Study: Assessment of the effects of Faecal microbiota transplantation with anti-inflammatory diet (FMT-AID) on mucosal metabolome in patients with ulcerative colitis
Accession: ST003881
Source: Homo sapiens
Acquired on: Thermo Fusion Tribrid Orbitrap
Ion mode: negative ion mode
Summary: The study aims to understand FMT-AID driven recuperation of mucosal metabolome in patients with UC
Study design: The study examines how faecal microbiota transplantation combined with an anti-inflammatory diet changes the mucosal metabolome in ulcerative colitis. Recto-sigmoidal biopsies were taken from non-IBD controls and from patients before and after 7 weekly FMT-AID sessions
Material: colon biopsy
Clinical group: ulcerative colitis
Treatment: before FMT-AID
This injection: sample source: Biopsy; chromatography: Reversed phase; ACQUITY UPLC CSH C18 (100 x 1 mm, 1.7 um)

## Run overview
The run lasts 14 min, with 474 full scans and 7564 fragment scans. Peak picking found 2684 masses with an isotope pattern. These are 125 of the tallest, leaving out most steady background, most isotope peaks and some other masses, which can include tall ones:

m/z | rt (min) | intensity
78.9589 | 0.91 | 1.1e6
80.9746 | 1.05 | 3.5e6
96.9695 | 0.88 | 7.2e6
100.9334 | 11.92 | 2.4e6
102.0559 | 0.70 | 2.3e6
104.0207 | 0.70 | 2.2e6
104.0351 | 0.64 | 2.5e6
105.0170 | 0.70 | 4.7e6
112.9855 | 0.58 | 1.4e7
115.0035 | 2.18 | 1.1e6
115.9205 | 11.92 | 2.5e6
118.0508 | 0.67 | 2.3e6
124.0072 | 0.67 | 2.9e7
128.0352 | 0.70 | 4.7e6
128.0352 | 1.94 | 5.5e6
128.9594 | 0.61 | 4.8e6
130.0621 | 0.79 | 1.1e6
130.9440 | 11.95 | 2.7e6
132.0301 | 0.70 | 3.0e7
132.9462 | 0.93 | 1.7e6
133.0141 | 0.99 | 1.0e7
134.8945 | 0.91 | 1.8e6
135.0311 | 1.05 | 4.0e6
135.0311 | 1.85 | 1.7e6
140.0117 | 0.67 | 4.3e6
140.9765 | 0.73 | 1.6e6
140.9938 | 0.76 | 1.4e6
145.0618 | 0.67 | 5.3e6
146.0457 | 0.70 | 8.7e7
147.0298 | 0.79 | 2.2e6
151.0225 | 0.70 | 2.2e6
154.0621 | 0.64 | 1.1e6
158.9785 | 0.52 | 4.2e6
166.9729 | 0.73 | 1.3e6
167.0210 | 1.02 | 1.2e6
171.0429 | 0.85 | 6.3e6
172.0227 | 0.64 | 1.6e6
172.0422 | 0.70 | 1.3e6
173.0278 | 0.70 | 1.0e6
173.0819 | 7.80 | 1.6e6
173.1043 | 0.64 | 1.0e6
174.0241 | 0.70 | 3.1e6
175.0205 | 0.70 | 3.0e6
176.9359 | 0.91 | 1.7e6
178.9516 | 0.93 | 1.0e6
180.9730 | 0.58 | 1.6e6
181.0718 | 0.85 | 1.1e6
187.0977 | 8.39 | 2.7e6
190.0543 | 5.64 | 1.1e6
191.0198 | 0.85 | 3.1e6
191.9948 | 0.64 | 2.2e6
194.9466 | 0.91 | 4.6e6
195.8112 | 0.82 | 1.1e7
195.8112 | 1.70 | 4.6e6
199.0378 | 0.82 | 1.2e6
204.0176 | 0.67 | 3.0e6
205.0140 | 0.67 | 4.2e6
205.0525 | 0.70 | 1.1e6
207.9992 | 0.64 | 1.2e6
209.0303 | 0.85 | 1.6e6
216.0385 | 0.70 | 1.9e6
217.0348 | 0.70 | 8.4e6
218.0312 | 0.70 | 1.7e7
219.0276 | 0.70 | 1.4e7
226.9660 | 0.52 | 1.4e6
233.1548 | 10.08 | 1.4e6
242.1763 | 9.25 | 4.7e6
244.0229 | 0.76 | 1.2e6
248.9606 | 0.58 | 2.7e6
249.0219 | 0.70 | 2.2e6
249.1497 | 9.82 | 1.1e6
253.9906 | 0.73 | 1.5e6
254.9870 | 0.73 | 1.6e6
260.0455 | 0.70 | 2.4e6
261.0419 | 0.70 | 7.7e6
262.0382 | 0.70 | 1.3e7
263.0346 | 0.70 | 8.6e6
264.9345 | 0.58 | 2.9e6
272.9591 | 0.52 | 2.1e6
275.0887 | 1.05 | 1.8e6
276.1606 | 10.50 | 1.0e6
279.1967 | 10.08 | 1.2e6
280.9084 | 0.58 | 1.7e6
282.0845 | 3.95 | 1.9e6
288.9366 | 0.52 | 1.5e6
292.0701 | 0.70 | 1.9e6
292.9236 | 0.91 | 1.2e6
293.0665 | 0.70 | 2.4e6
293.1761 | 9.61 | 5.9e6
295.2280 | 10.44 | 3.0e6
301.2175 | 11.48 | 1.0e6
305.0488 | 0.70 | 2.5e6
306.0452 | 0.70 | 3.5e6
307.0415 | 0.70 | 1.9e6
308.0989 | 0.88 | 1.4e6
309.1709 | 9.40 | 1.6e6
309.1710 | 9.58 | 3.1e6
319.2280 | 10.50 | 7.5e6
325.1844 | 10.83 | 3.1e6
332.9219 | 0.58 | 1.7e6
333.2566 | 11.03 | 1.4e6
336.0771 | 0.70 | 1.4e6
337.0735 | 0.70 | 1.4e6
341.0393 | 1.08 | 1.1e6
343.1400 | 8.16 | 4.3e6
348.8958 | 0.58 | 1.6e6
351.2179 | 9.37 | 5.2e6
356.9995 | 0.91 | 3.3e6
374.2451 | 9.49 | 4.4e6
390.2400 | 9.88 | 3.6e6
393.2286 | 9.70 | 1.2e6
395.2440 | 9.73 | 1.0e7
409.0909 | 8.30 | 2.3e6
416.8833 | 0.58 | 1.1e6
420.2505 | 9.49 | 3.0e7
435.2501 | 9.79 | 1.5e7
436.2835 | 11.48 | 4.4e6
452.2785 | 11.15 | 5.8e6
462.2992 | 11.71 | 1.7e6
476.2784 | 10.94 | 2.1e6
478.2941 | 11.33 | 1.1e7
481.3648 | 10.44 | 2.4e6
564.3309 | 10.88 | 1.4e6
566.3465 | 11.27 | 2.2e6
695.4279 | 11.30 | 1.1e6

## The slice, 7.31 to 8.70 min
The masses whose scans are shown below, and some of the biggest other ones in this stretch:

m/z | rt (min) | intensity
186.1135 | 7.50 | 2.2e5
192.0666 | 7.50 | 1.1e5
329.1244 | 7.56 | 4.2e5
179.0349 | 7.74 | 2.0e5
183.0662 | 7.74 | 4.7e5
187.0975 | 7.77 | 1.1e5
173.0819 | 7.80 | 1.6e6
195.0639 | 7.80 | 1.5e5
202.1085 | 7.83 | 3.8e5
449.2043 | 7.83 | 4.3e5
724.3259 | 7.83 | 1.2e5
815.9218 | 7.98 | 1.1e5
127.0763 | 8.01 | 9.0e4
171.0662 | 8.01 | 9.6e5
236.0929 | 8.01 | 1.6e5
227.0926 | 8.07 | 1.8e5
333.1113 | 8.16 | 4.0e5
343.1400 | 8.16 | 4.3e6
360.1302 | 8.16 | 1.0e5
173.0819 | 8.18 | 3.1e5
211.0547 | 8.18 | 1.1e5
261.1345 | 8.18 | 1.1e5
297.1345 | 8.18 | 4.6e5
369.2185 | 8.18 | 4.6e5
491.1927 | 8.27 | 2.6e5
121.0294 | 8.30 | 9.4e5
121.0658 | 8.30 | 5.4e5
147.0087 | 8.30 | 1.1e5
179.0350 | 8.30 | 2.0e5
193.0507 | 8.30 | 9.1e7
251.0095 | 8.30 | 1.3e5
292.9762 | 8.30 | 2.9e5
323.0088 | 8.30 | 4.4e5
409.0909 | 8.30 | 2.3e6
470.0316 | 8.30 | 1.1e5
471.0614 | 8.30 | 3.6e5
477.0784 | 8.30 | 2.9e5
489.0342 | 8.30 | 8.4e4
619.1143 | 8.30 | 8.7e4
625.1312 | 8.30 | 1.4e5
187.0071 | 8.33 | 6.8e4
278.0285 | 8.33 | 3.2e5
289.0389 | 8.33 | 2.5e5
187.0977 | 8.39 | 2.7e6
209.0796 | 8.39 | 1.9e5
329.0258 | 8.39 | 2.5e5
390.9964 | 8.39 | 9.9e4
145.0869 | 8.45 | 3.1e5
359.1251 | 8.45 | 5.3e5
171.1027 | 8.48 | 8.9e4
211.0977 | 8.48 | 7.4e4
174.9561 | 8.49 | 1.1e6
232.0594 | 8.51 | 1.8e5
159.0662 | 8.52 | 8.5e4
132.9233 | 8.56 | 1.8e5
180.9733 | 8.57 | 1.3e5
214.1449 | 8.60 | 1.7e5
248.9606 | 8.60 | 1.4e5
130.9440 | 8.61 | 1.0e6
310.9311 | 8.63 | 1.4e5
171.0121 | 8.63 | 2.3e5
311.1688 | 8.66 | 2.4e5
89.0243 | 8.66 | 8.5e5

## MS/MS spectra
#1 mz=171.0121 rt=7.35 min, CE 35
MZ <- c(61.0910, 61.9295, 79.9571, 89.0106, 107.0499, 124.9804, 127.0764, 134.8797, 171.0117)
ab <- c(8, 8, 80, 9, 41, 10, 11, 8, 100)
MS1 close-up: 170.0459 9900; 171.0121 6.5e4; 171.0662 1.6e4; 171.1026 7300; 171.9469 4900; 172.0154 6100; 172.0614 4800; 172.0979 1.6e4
Ion C7H7O3S-, likely [M-H]- of C7H8O3S; structure open. A better scan would help confirm this.
Peaks: 107.0499 C7H7O-; 171.0117 C7H7O3S- (precursor)
Possible structures for C7H8O3S [M-H]- (probability): 0.20 p-Toluenesulfonic acid, Cc1ccc(S(=O)(=O)O)cc1; 0.05 2-Methylbenzenesulfonic acid, Cc1ccccc1S(=O)(=O)O; 0.75 none of these

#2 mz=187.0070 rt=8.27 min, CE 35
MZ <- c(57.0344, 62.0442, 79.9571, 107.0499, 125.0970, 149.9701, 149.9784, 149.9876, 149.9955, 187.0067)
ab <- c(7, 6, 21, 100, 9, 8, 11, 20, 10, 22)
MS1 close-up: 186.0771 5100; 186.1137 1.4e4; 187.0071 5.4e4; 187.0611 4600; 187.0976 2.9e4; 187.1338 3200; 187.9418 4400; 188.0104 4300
Ion C7H7O4S-, likely [M-H]- of C7H8O4S; structure open. Class: Organic sulfuric acids and derivatives.
Peaks: 57.0344 C3H5O-; 107.0499 C7H7O-; 187.0067 C7H7O4S- (precursor)
Possible structures for C7H8O4S [M-H]- (probability): 0.17 p-Cresol sulfate, Cc1ccc(OS(=O)(=O)O)cc1; 0.05 (3-methylphenyl) hydrogen sulfate, Cc1cccc(OS(=O)(=O)O)c1; 0.05 o-cresol sulfate, Cc1ccccc1OS(=O)(=O)O; 0.73 none of these

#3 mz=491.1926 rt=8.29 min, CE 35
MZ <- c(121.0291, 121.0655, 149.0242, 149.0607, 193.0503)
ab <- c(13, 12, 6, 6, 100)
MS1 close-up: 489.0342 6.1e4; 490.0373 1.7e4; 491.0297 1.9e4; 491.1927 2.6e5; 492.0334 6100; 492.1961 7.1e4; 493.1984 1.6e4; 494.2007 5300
Tentative composition C25H31O10-.
Peaks: 121.0291 C7H5O2-; 121.0655 C8H9O-; 149.0242 C8H5O3-; 149.0607 C9H9O2-; 193.0503 C10H9O4-

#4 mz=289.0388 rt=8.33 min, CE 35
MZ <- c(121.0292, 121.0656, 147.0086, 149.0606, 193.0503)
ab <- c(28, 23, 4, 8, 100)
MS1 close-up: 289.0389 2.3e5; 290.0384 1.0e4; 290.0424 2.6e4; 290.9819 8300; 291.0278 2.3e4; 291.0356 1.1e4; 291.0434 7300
Level 4: C11H13O7S-.
Peaks: 121.0292 C7H5O2-; 121.0656 C8H9O-; 149.0606 C9H9O2-; 193.0503 C10H9O4-

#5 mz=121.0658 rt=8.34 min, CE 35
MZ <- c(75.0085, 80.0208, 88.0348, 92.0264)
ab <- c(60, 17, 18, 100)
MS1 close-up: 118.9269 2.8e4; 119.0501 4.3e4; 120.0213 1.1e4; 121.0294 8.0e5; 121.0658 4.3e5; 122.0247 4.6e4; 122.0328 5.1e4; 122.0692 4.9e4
Composition C8H9O-; not identified further.
Peaks: 92.0264 C6H4O-•

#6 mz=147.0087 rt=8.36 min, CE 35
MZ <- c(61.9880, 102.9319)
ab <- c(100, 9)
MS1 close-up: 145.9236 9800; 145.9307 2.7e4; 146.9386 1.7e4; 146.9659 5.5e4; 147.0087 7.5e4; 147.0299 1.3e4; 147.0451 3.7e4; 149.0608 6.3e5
Tentative composition C8H3O3-. Some main peaks are unassigned, so the spectrum may be mixed. The spectrum may be mixed.

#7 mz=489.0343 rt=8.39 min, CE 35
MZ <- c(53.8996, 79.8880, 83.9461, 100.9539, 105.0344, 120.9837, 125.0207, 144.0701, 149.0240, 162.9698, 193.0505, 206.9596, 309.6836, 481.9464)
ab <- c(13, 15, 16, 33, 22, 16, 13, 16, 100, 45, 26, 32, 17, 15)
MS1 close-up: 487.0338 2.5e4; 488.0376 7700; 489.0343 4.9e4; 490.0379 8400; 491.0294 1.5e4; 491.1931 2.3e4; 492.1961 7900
Reads as inorganic or metal-containing ion.

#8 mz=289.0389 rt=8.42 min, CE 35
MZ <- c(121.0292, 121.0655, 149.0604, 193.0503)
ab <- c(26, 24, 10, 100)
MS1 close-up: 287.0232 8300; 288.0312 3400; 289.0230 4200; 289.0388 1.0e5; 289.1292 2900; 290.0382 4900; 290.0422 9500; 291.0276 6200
The ion is best explained as C11H13O7S-.
Peaks: 121.0292 C7H5O2-; 121.0655 C8H9O-; 149.0604 C9H9O2-; 193.0503 C10H9O4-

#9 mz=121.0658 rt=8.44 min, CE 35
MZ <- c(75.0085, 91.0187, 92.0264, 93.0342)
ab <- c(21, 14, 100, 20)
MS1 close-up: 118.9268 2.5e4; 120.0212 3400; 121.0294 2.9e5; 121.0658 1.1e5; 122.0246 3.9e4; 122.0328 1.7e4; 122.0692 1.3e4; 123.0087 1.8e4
Composition C8H9O-; not identified further.
Peaks: 92.0264 C6H4O-•; 93.0342 C6H5O-

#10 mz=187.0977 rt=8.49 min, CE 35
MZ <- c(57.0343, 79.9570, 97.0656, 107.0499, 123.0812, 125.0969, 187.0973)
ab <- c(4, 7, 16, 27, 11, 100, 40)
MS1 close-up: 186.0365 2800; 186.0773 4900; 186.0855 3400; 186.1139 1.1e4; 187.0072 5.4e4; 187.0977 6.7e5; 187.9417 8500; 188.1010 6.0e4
Neutral formula C9H16O4 ([M-H]-); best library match Azelaic acid, SMILES O=C(O)CCCCCCCC(=O)O. Class: Lipids and lipid-like molecules > Fatty Acyls.
Peaks: 57.0343 C3H5O-; 97.0656 C6H9O-; 123.0812 C8H11O-; 125.0969 C8H13O-; 187.0973 C9H15O4- (precursor)

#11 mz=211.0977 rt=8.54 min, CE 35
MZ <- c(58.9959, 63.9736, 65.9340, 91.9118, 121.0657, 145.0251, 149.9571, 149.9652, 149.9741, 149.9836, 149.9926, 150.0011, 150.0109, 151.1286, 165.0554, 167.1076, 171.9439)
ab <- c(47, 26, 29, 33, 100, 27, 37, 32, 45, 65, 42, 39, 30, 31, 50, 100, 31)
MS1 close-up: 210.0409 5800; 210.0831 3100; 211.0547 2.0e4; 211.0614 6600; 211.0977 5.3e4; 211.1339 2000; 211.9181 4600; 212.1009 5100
Tentative composition C11H15O4-. Some main peaks are unassigned, so the spectrum may be mixed.

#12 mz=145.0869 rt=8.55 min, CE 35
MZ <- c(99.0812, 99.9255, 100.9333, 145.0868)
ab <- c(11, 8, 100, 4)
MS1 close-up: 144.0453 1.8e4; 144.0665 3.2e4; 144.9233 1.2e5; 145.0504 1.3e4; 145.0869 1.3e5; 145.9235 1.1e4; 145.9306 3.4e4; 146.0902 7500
No formula scored well. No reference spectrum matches. The spectrum may be mixed.

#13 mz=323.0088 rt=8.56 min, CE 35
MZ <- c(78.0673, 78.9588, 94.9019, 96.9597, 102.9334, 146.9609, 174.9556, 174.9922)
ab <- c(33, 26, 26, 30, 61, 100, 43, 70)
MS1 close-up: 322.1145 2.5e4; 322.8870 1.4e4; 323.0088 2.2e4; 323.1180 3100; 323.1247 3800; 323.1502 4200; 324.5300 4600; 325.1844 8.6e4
Reads as inorganic or metal-containing ion. The spectrum may be mixed.

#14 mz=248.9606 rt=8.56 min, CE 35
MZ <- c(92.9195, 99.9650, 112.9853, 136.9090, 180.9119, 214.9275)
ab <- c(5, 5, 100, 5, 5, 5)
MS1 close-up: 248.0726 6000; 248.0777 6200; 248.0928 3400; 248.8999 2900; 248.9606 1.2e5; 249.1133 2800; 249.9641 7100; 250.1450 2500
Reads as inorganic or metal-containing ion. A better scan would help confirm this.

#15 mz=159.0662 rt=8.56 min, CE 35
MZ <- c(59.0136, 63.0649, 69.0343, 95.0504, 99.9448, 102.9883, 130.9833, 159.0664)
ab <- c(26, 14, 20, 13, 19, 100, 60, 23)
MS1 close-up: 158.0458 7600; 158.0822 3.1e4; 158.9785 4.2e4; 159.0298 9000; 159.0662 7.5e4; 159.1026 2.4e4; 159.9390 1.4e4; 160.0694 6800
Tentative composition C7H11O4-. A better scan would help confirm this. Some main peaks are unassigned, so the spectrum may be mixed. The spectrum may be mixed.

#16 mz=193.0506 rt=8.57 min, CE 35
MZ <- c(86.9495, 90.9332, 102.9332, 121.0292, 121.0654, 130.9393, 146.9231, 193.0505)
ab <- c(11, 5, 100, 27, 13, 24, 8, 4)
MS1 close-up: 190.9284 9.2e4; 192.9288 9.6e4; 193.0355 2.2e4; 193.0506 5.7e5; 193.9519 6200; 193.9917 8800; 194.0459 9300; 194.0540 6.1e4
Tentative composition C10H9O4-. Some main peaks are unassigned, so the spectrum may be mixed.

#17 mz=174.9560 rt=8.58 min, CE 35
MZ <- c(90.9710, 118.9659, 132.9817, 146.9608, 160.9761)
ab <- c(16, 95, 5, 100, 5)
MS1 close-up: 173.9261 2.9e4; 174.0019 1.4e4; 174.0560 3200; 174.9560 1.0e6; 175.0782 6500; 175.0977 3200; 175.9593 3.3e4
Reads as calcium adduct ion (CaC3H3O6-).

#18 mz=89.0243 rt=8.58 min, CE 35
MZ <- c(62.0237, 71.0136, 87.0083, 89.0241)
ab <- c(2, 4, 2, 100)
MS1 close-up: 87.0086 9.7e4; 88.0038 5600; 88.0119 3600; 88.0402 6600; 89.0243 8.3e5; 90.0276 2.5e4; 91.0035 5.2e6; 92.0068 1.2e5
Tentative composition C3H5O3-.
Peaks: 71.0136 C3H3O2-; 89.0241 C3H5O3- (precursor)
Possible structures for C3H6O3 [M-H]- (probability): 0.12 1,1-dihydroxypropan-2-one, CC(=O)C(O)O; 0.88 none of these

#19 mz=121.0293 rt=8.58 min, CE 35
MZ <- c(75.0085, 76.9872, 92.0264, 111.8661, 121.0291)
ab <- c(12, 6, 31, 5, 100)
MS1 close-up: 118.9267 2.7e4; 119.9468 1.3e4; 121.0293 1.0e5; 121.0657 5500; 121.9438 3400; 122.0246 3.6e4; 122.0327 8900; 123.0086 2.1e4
Elutes with scan 16, which has this ion among its fragments, so it may be a piece broken off in the ion source. Going by this scan only: Tentative composition C7H5O2-.
Peaks: 92.0264 C6H4O-•; 121.0291 C7H5O2- (precursor)
Possible structures for C7H6O2 [M-H]- (probability): 0.36 4-hydroxybenzaldehyde, O=Cc1ccc(O)cc1; 0.64 none of these

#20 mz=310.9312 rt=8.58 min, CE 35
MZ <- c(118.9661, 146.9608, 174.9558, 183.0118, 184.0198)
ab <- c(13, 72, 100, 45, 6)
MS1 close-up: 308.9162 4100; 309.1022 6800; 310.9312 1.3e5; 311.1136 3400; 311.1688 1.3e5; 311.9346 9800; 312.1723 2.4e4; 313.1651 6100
Reads as inorganic or metal-containing ion. The spectrum may be mixed.

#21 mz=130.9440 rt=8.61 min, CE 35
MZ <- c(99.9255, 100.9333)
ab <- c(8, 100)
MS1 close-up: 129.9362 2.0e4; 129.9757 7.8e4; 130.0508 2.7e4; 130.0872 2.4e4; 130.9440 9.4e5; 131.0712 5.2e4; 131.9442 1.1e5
Reads as inorganic or metal-containing ion.

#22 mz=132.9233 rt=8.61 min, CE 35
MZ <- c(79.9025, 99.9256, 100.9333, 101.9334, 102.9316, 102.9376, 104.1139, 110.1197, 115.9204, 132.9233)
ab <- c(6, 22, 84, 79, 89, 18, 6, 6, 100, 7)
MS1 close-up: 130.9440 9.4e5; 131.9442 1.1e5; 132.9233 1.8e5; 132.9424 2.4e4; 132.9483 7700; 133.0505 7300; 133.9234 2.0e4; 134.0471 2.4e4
Reads as inorganic or metal-containing ion.

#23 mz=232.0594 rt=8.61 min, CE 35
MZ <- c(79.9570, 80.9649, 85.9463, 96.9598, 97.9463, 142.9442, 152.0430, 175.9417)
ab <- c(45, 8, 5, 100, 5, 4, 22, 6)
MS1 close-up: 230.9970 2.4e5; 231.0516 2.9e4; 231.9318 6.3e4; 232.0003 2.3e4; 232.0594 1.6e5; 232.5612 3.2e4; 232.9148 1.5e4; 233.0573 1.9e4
Reads as inorganic or metal-containing ion.

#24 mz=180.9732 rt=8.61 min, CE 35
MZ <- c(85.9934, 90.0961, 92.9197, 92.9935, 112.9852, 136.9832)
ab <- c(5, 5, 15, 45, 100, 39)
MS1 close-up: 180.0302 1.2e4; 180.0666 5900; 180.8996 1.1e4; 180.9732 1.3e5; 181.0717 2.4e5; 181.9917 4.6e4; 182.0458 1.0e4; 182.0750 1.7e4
Likely Trifluoroacetic acid, O=C(O)C(F)(F)F (C2HF3O2, [M-H+HCOONa]-). Class: Carboxylic acids and derivatives. This ion alone may not settle the call. The spectrum may be mixed.
Peaks: 112.9852 C2F3O2-; 136.9832 C2HF3NaO2-

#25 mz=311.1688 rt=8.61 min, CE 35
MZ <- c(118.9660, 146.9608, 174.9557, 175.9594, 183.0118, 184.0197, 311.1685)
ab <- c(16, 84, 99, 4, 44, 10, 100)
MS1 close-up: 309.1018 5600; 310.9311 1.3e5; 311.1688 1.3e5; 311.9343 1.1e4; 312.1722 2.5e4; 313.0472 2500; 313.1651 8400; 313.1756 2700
Tentative composition C17H27O3S-. This spectrum alone may not be enough to confirm it. Some main peaks are unassigned, so the spectrum may be mixed. The spectrum may be mixed.

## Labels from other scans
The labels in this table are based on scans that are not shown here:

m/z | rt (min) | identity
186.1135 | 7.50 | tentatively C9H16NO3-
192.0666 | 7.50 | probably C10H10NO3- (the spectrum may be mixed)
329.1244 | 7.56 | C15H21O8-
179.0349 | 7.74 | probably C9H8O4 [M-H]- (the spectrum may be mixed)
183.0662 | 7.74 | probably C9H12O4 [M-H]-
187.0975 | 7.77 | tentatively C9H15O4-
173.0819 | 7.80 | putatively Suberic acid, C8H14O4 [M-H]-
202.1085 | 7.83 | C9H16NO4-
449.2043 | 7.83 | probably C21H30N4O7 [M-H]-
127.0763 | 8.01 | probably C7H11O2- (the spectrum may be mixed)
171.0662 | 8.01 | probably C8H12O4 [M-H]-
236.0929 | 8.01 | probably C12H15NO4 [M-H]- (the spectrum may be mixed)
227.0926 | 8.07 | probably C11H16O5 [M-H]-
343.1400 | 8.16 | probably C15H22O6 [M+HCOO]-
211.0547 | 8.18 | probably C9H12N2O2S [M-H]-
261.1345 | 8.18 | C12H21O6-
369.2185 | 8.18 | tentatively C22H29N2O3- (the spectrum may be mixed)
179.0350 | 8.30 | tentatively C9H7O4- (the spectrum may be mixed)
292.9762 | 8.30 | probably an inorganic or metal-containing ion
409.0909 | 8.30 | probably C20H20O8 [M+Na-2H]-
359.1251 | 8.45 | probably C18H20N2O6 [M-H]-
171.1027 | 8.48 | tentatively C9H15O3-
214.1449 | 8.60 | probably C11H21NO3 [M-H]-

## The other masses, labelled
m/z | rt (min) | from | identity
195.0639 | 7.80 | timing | probably [M+Na-2H]- of the molecule that gives 173.0819 (putatively Suberic acid)
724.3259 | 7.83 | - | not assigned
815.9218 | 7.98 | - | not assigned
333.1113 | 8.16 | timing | probably [M+Cl]- of the molecule that gives 343.1400 (C15H22O6)
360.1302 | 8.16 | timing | probably [M+NO3]- of the molecule that gives 343.1400 (C15H22O6)
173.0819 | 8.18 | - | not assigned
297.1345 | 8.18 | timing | probably [M-H]- of the molecule that gives 343.1400 (C15H22O6)
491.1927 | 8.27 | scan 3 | tentatively C25H31O10-
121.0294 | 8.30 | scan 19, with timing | C7H5O2-, probably an in-source fragment of the molecule that gives 193.0507 (tentatively C10H9O4-)
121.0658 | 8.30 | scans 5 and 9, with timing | C8H9O-, probably an in-source fragment of the molecule that gives 193.0507 (tentatively C10H9O4-)
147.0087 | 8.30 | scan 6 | tentatively C8H3O3- (the spectrum may be mixed)
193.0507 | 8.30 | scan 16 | tentatively C10H9O4- (the spectrum may be mixed)
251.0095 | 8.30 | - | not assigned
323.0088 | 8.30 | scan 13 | probably an inorganic or metal-containing ion
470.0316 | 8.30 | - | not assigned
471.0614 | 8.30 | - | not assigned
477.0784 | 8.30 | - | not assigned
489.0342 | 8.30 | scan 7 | probably an inorganic or metal-containing ion
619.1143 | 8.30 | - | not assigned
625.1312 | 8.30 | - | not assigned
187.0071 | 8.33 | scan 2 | probably C7H8O4S [M-H]-
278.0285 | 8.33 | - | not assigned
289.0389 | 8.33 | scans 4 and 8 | C11H13O7S-
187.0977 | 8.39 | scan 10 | putatively Azelaic acid, C9H16O4 [M-H]-
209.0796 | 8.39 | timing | probably [M+Na-2H]- of the molecule that gives 187.0977 (putatively Azelaic acid)
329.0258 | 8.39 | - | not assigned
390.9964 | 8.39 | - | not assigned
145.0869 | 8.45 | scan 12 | not assigned
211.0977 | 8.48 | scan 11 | tentatively C11H15O4- (the spectrum may be mixed)
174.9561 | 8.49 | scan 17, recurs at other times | probably a calcium adduct ion (perhaps background, or a peak's tail)
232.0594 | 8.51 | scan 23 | probably an inorganic or metal-containing ion
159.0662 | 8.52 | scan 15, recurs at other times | tentatively C7H11O4- (the spectrum may be mixed) (perhaps background, or a peak's tail)
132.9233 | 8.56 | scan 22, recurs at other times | probably an inorganic or metal-containing ion (perhaps background, or a peak's tail)
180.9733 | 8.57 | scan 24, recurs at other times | likely Trifluoroacetic acid, C2HF3O2 [M-H+HCOONa]- (the spectrum may be mixed), usually a lab contaminant (perhaps background, or a peak's tail)
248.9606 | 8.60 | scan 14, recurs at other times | probably an inorganic or metal-containing ion (perhaps background, or a peak's tail)
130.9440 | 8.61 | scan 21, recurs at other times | probably an inorganic or metal-containing ion (perhaps background, or a peak's tail)
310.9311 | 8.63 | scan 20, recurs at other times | probably an inorganic or metal-containing ion (perhaps background, or a peak's tail)
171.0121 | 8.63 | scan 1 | probably C7H8O3S [M-H]-
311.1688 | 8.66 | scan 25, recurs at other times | tentatively C17H27O3S- (the spectrum may be mixed) (perhaps background, or a peak's tail)
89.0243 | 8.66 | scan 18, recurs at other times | tentatively C3H5O3- (perhaps background, or a peak's tail)

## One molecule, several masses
- At 7.80 min, 2 masses probably come from one molecule, putatively Suberic acid (C8H14O4): 173.0819 [M-H]- and 195.0639 [M+Na-2H]-.
- At 8.16 min, 4 masses probably come from one molecule, C15H22O6: 343.1400 [M+HCOO]-, 297.1345 [M-H]-, 333.1113 [M+Cl]- and 360.1302 [M+NO3]-.
- At 8.39 min, 2 masses probably come from one molecule, putatively Azelaic acid (C9H16O4): 187.0977 [M-H]- and 209.0796 [M+Na-2H]-.